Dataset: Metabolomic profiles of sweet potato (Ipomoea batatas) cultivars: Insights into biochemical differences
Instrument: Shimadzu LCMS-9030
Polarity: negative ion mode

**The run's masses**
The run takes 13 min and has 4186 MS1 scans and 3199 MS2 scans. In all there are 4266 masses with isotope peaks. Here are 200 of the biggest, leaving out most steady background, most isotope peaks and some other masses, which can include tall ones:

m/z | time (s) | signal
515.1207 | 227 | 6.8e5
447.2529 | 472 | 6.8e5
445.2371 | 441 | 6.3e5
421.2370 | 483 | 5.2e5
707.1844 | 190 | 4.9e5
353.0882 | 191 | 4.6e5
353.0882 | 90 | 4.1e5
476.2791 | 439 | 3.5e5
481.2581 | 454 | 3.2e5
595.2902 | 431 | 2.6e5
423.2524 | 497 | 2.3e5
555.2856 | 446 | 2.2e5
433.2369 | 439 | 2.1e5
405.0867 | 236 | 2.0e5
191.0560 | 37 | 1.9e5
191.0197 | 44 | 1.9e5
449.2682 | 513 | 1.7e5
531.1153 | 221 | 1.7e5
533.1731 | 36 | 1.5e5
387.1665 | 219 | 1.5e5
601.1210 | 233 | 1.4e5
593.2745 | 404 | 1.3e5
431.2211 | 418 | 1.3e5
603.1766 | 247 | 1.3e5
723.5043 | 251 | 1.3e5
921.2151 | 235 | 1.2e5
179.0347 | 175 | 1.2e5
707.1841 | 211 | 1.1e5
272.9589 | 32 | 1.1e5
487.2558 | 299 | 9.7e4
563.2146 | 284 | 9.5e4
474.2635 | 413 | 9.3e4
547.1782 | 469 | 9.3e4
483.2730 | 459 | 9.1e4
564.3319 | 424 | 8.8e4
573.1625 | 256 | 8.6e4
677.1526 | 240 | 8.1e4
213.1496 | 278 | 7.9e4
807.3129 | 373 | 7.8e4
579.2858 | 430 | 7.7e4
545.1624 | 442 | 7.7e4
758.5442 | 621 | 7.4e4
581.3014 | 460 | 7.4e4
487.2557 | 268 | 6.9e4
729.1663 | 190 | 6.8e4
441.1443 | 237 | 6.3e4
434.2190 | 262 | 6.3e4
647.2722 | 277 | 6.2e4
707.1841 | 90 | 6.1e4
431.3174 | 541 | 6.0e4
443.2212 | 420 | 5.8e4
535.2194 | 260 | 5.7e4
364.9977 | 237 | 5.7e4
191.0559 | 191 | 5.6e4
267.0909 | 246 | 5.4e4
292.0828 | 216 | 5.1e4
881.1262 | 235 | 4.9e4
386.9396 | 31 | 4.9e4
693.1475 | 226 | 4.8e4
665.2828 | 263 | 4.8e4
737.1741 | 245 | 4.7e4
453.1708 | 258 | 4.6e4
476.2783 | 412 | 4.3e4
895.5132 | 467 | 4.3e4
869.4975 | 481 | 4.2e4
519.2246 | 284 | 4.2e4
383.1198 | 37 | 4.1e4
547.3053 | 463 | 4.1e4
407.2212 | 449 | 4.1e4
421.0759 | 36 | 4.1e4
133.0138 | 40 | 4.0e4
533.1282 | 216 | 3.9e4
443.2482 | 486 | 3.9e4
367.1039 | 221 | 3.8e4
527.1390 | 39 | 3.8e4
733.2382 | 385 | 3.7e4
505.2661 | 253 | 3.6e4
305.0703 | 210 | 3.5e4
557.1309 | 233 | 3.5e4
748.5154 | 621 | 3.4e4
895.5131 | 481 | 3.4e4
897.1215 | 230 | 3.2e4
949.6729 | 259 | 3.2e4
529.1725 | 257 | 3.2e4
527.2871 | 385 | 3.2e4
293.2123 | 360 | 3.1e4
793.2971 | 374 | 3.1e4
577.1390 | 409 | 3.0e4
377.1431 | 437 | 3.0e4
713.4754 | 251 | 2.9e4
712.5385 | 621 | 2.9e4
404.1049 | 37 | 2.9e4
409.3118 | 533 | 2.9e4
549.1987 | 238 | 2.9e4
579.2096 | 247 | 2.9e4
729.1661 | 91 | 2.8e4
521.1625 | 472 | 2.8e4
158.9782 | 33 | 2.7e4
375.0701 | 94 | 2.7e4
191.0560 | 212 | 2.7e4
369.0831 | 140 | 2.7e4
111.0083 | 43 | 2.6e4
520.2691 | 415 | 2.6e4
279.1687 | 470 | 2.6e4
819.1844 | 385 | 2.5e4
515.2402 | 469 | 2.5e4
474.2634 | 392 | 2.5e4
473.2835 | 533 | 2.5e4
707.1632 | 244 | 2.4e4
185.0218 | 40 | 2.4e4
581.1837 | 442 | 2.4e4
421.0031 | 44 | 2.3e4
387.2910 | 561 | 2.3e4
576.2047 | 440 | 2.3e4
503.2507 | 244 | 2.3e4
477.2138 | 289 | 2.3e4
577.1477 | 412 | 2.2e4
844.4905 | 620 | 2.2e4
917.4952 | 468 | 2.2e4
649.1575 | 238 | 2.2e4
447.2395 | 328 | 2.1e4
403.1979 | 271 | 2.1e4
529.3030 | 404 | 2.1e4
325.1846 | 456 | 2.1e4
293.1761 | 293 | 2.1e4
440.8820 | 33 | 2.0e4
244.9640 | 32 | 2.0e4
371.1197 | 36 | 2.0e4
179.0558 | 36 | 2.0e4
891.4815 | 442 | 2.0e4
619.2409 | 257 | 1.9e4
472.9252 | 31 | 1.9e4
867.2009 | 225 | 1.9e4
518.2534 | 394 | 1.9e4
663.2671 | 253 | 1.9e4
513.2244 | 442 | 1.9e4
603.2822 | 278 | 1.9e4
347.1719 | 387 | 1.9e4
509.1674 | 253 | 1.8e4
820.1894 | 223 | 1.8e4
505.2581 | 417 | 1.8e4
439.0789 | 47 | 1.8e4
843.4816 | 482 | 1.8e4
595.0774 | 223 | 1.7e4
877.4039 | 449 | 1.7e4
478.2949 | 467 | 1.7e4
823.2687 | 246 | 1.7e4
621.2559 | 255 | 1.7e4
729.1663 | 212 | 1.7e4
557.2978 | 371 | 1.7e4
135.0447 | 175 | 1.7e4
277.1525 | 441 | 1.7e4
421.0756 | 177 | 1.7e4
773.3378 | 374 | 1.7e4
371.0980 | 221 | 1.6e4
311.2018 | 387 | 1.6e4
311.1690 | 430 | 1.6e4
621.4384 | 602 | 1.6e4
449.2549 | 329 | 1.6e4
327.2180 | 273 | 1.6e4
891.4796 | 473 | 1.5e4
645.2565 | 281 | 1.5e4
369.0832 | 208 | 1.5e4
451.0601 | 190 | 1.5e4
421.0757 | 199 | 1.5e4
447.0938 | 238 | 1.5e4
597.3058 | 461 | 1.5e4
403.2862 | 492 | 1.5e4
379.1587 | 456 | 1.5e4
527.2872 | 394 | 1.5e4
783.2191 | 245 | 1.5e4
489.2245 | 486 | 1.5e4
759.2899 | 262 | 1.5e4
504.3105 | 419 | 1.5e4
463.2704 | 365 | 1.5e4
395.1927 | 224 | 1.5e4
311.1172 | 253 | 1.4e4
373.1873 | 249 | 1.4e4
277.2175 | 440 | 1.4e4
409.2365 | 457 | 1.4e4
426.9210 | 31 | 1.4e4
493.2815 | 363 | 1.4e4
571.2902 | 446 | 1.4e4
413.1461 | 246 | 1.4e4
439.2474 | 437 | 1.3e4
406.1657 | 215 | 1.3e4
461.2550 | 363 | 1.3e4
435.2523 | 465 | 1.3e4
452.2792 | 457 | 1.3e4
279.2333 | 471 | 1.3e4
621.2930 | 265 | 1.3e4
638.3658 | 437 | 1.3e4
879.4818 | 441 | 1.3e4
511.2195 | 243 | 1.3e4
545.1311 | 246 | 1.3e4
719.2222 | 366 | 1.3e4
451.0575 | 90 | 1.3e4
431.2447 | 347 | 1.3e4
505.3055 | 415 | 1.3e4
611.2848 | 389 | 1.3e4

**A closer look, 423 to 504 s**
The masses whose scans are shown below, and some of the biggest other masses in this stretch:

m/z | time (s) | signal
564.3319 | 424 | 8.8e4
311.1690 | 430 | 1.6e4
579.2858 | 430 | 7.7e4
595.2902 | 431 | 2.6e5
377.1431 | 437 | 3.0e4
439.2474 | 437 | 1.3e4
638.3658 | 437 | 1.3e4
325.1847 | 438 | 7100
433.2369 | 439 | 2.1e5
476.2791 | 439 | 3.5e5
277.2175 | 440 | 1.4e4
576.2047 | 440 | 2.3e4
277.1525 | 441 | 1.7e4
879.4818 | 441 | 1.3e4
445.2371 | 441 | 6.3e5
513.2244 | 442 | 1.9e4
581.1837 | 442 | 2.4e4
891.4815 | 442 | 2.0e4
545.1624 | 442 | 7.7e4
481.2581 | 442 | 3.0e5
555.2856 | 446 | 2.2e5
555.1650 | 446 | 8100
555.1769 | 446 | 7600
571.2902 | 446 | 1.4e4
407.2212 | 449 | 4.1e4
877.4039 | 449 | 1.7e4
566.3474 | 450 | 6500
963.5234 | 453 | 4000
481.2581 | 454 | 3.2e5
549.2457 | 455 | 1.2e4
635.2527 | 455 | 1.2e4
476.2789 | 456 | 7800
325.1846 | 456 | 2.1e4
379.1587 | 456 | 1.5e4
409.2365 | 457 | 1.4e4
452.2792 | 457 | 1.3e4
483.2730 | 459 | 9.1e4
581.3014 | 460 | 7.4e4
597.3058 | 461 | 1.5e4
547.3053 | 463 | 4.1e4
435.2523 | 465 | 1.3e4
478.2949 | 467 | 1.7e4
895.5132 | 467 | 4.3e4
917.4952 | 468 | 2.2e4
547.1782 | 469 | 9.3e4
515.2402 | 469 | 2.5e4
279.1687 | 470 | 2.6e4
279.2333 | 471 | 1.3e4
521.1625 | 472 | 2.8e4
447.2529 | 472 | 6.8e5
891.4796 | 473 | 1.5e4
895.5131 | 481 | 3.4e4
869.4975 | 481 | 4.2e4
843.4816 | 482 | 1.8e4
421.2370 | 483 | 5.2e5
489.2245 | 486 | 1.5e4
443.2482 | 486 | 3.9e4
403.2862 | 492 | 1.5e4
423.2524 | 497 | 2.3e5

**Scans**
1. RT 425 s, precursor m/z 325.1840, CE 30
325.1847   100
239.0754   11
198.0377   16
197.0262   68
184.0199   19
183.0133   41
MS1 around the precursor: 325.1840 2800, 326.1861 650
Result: Composition C18H29O3S-; not identified further. This scan alone may not settle the call.

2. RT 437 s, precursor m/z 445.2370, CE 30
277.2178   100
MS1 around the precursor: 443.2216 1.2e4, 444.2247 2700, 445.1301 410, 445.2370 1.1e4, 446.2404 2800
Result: C22H38O7P-; most likely C22H39O7P as [M-H]-. No structure assigned. Class: Glycerophospholipids.
Structure candidates for C22H39O7P [M-H]-, most likely first:
  CCC=CCC=CCC=CCCCCCCCC(=O)OCC(O)COP(=O)(O)OC (in silico) (13%)
  CCC=CCC=CCC=CCCCCCCCC(=O)OC(CO)COP(=O)(O)OC (in silico) (4%)
  none of these (83%)

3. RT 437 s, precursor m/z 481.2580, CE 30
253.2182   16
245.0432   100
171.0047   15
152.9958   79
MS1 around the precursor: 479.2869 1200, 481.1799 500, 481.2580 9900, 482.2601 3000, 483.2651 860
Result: A weak lead: LPG 16:1, C22H43O9P, [M-H]-.

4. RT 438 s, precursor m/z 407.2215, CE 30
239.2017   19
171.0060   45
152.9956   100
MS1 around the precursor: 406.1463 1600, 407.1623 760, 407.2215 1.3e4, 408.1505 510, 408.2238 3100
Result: Probably LPA 16:1, C19H37O7P, as [M-H]-.

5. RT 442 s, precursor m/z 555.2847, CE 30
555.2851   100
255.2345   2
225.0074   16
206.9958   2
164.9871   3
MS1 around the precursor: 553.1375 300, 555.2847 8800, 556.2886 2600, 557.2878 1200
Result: Composition C25H47O11S-; not identified further. Class: Glycerolipids.

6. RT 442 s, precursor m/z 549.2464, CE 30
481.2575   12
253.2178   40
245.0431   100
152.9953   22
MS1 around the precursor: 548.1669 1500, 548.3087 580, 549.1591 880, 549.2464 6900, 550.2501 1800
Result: Probably LPA 18:1, C21H41O7P, as [M+CF3COO]-. This ion alone may not settle the call.

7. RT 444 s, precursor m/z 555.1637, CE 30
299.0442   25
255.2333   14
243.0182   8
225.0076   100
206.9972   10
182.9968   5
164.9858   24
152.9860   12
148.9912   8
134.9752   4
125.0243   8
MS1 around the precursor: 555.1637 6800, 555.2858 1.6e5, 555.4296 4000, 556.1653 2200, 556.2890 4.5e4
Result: Fragments with one fitting formula: 125.0243 C6H5O3-. Ranked ion formulas (unconfirmed): C24H31N2O11S-, score 0.08. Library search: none. The spectrum may be mixed.

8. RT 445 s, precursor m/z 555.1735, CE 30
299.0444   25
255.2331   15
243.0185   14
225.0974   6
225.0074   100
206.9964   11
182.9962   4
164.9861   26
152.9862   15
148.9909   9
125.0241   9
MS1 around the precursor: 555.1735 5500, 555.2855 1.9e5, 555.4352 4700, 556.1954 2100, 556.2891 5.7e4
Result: Ranked ion formulas (unconfirmed): C26H35O9S2-, score 0.16. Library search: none. The spectrum may be mixed.

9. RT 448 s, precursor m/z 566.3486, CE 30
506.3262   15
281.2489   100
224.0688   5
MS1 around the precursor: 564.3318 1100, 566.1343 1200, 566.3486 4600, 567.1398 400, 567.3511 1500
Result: C27H53NO9P-; most likely C26H52NO7P as [M+HCOO]-. No structure assigned. Class: Glycerophospholipids.

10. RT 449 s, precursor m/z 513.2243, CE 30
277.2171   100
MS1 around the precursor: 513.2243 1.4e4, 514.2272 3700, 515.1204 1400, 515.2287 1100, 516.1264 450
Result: This mass peaks at the same time as that of scan 2, and the two masses fit one molecule, C22H39O7P, as [M-H]- there and [M-H+HCOONa]- here. So this ion is probably C23H39NaO9P-.

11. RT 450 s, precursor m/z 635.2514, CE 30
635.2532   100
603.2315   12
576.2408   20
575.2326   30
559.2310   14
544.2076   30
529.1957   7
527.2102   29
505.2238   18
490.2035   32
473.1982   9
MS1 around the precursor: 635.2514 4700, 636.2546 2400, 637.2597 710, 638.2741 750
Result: Losses from the precursor: C6H10O5 to 473.1982. Ranked ion formulas (unconfirmed): C36H35N4O7-, score 0.08. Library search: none.

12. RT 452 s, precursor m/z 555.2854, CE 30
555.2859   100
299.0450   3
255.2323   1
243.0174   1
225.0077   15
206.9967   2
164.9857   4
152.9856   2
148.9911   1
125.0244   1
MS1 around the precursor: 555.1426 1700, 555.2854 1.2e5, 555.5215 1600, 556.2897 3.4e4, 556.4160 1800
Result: Composition C25H47O11S-; not identified further. Class: Glycerolipids.

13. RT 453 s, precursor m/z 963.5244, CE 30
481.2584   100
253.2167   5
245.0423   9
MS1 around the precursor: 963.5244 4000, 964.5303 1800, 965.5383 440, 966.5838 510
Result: Composition C44H85O18P2-; not identified further. Class: Glycerophospholipids. This ion alone may not settle the call.

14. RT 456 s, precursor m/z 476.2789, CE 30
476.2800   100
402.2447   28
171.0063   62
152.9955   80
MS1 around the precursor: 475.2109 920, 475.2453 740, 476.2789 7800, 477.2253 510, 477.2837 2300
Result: Composition C23H43NO7P-; not identified further. Class: Glycerophospholipids.

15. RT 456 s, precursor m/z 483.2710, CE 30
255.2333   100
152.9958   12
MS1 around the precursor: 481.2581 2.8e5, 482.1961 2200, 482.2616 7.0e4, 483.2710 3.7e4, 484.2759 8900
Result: Level 3: LPG 16:0 | C22H45O9P | [M-H]-.

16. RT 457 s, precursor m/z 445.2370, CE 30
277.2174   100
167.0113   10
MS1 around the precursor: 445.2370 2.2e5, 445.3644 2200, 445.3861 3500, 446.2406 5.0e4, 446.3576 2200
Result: Composition C22H38O7P-; not identified further. Class: Glycerophospholipids.

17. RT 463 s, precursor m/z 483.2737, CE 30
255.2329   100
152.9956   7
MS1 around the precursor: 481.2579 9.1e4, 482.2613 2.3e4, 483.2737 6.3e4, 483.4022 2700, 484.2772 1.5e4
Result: Lipid: LPG 16:0 (C22H45O9P, [M-H]-). Branching and the place of the chain on the backbone are not determined.

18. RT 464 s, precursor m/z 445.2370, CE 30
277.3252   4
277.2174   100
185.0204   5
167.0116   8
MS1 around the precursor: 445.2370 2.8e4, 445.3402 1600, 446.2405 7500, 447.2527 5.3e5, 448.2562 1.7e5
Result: C22H38O7P-; most likely C22H39O7P as [M-H]-. No structure assigned. Class: Glycerophospholipids.
Structure candidates for C22H39O7P [M-H]-, most likely first:
  CCC=CCC=CCC=CCCCCCCCC(=O)OCC(O)COP(=O)(O)OC (in silico) (13%)
  CCC=CCC=CCC=CCCCCCCCC(=O)OC(CO)COP(=O)(O)OC (in silico) (4%)
  none of these (83%)

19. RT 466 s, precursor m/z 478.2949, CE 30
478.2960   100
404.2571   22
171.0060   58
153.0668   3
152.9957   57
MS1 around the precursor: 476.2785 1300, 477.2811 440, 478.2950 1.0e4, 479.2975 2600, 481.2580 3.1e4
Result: Composition C23H45NO7P-; not identified further. Class: Glycerophospholipids.

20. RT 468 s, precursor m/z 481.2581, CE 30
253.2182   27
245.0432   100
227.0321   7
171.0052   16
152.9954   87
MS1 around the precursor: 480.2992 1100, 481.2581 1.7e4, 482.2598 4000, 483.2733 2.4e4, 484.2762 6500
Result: This mass peaks at the same time as that of scan 6, and the two masses fit one molecule, C21H41O7P, as [M+CF3COO]- there and [M+HCOO]- here. Without that clue: Fragments are those of a lysophosphatidylglycerol. Mass fits LPG 16:1, C22H43O9P, as [M-H]-.

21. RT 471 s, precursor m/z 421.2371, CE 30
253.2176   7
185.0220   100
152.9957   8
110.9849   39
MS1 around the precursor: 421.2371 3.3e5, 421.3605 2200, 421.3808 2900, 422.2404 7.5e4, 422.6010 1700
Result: C20H38O7P-; most likely C20H39O7P as [M-H]-. No structure assigned. Class: Glycerophospholipids.
Structure candidates for C20H39O7P [M-H]-, most likely first:
  CCCCCCC=CCCCCCCCC(=O)OCC(O)COP(=O)(O)OC (in silico) (17%)
  none of these (83%)

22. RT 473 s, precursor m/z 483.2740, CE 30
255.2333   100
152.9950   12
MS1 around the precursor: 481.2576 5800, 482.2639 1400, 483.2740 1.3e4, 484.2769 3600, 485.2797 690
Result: lysophosphatidylglycerol; LPG 16:0; C22H45O9P; [M-H]-. The spectrum gives chain length, not branching or attachment site.

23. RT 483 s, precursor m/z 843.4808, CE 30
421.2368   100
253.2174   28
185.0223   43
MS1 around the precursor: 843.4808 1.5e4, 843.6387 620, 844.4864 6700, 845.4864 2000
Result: This mass peaks at the same time as that of scan 21, and together they fit one molecule, C20H39O7P, as [M-H]- there and [2M-H]- here. So this ion is probably C40H77O14P2-.

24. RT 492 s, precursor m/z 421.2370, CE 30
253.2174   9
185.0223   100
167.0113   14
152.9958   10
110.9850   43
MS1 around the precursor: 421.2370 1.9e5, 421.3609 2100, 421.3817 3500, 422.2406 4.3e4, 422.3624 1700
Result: C20H38O7P-; most likely C20H39O7P as [M-H]-. No structure assigned. Class: Glycerophospholipids.
Structure candidates for C20H39O7P [M-H]-, most likely first:
  CCCCCCC=CCCCCCCCC(=O)OCC(O)COP(=O)(O)OC (in silico) (17%)
  none of these (83%)

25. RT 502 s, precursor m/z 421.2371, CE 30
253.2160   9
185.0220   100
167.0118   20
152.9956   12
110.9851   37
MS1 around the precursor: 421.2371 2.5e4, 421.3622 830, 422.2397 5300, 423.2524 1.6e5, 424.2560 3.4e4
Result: C20H38O7P-; most likely C20H39O7P as [M-H]-. No structure assigned. Class: Glycerophospholipids.
Structure candidates for C20H39O7P [M-H]-, most likely first:
  CCCCCCC=CCCCCCCCC(=O)OCC(O)COP(=O)(O)OC (in silico) (17%)
  none of these (83%)

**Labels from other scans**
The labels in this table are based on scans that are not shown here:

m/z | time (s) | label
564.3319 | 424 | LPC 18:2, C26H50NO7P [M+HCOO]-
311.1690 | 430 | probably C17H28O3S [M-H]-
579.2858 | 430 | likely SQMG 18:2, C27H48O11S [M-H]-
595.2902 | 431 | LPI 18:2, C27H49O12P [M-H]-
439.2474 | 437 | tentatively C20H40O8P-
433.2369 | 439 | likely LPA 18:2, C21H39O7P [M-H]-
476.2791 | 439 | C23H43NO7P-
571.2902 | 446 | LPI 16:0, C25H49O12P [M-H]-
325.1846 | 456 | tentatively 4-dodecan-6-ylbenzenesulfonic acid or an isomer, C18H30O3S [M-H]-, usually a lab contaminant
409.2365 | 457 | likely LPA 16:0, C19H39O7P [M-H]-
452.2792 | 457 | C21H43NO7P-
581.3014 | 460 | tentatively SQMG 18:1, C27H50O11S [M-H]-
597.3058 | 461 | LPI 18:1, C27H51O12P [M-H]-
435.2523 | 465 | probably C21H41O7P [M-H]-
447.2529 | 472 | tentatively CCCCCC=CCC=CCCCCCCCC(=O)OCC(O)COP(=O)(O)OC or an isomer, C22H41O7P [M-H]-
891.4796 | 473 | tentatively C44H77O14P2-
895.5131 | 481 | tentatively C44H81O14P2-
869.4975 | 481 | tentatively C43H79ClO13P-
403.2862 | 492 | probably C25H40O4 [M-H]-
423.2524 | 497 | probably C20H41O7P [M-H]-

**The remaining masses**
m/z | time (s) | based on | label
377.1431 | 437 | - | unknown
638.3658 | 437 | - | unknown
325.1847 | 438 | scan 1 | probably C18H29O3S-
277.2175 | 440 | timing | probably an in-source fragment of the molecule that gives 445.2371 (C22H39O7P)
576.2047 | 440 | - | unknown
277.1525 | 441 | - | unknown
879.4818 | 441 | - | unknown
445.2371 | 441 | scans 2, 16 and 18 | probably C22H39O7P [M-H]-
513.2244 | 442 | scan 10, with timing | probably [M-H+HCOONa]- of the molecule that gives 445.2371 (C22H39O7P)
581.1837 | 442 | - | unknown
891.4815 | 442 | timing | probably [2M-H]- of the molecule that gives 445.2371 (C22H39O7P)
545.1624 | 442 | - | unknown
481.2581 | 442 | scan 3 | tentatively LPG 16:1, C22H43O9P [M-H]-
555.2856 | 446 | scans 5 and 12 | C25H47O11S-
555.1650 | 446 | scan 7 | unknown
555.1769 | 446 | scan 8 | unknown
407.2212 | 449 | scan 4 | likely LPA 16:1, C19H37O7P [M-H]-
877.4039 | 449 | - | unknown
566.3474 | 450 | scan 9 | probably C26H52NO7P [M+HCOO]-
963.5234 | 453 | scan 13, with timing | probably [2M-H]- of the molecule that gives 481.2581 (LPG 16:1)
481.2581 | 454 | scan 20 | LPG 16:1, C22H43O9P [M-H]-
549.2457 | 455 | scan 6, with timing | likely LPA 18:1, C21H41O7P [M+CF3COO]-, though it may just be [M-H+HCOONa]- of the molecule that gives 481.2581 (LPG 16:1)
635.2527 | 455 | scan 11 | unknown
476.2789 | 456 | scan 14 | C23H43NO7P-
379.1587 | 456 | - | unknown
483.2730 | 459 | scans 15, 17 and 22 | LPG 16:0, C22H45O9P [M-H]-
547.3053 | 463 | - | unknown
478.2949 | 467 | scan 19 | C23H45NO7P-
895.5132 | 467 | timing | probably [2M-H]- of the molecule that gives 447.2529 (tentatively CCCCCC=CCC=CCCCCCCCC(=O)OCC(O)COP(=O)(O)OC or an isomer)
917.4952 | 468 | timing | probably [2M+Na-2H]- of the molecule that gives 447.2529 (tentatively CCCCCC=CCC=CCCCCCCCC(=O)OCC(O)COP(=O)(O)OC or an isomer)
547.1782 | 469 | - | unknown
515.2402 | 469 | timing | probably [M-H+HCOONa]- of the molecule that gives 447.2529 (tentatively CCCCCC=CCC=CCCCCCCCC(=O)OCC(O)COP(=O)(O)OC or an isomer)
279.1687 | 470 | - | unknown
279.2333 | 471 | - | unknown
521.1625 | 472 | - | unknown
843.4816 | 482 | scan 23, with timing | probably [2M-H]- of the molecule that gives 421.2370 (C20H39O7P)
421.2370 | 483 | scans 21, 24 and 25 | probably C20H39O7P [M-H]-
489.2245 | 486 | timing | probably [M-H+HCOONa]- of the molecule that gives 421.2370 (C20H39O7P)
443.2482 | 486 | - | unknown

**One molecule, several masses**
- At 441 s, 4 masses probably come from one molecule, C22H39O7P: 445.2371 [M-H]-, 513.2244 [M-H+HCOONa]-, 891.4815 [2M-H]- and 277.2175 fragment.
- At 454 s, 2 masses probably come from one molecule, LPG 16:1 (C22H43O9P): 481.2581 [M-H]- and 963.5234 [2M-H]-.
- At 472 s, 4 masses probably come from one molecule, tentatively CCCCCC=CCC=CCCCCCCCC(=O)OCC(O)COP(=O)(O)OC or an isomer (C22H41O7P): 447.2529 [M-H]-, 515.2402 [M-H+HCOONa]-, 895.5132 [2M-H]- and 917.4952 [2M+Na-2H]-.
- At 483 s, 3 masses probably come from one molecule, C20H39O7P: 421.2370 [M-H]-, 489.2245 [M-H+HCOONa]- and 843.4816 [2M-H]-.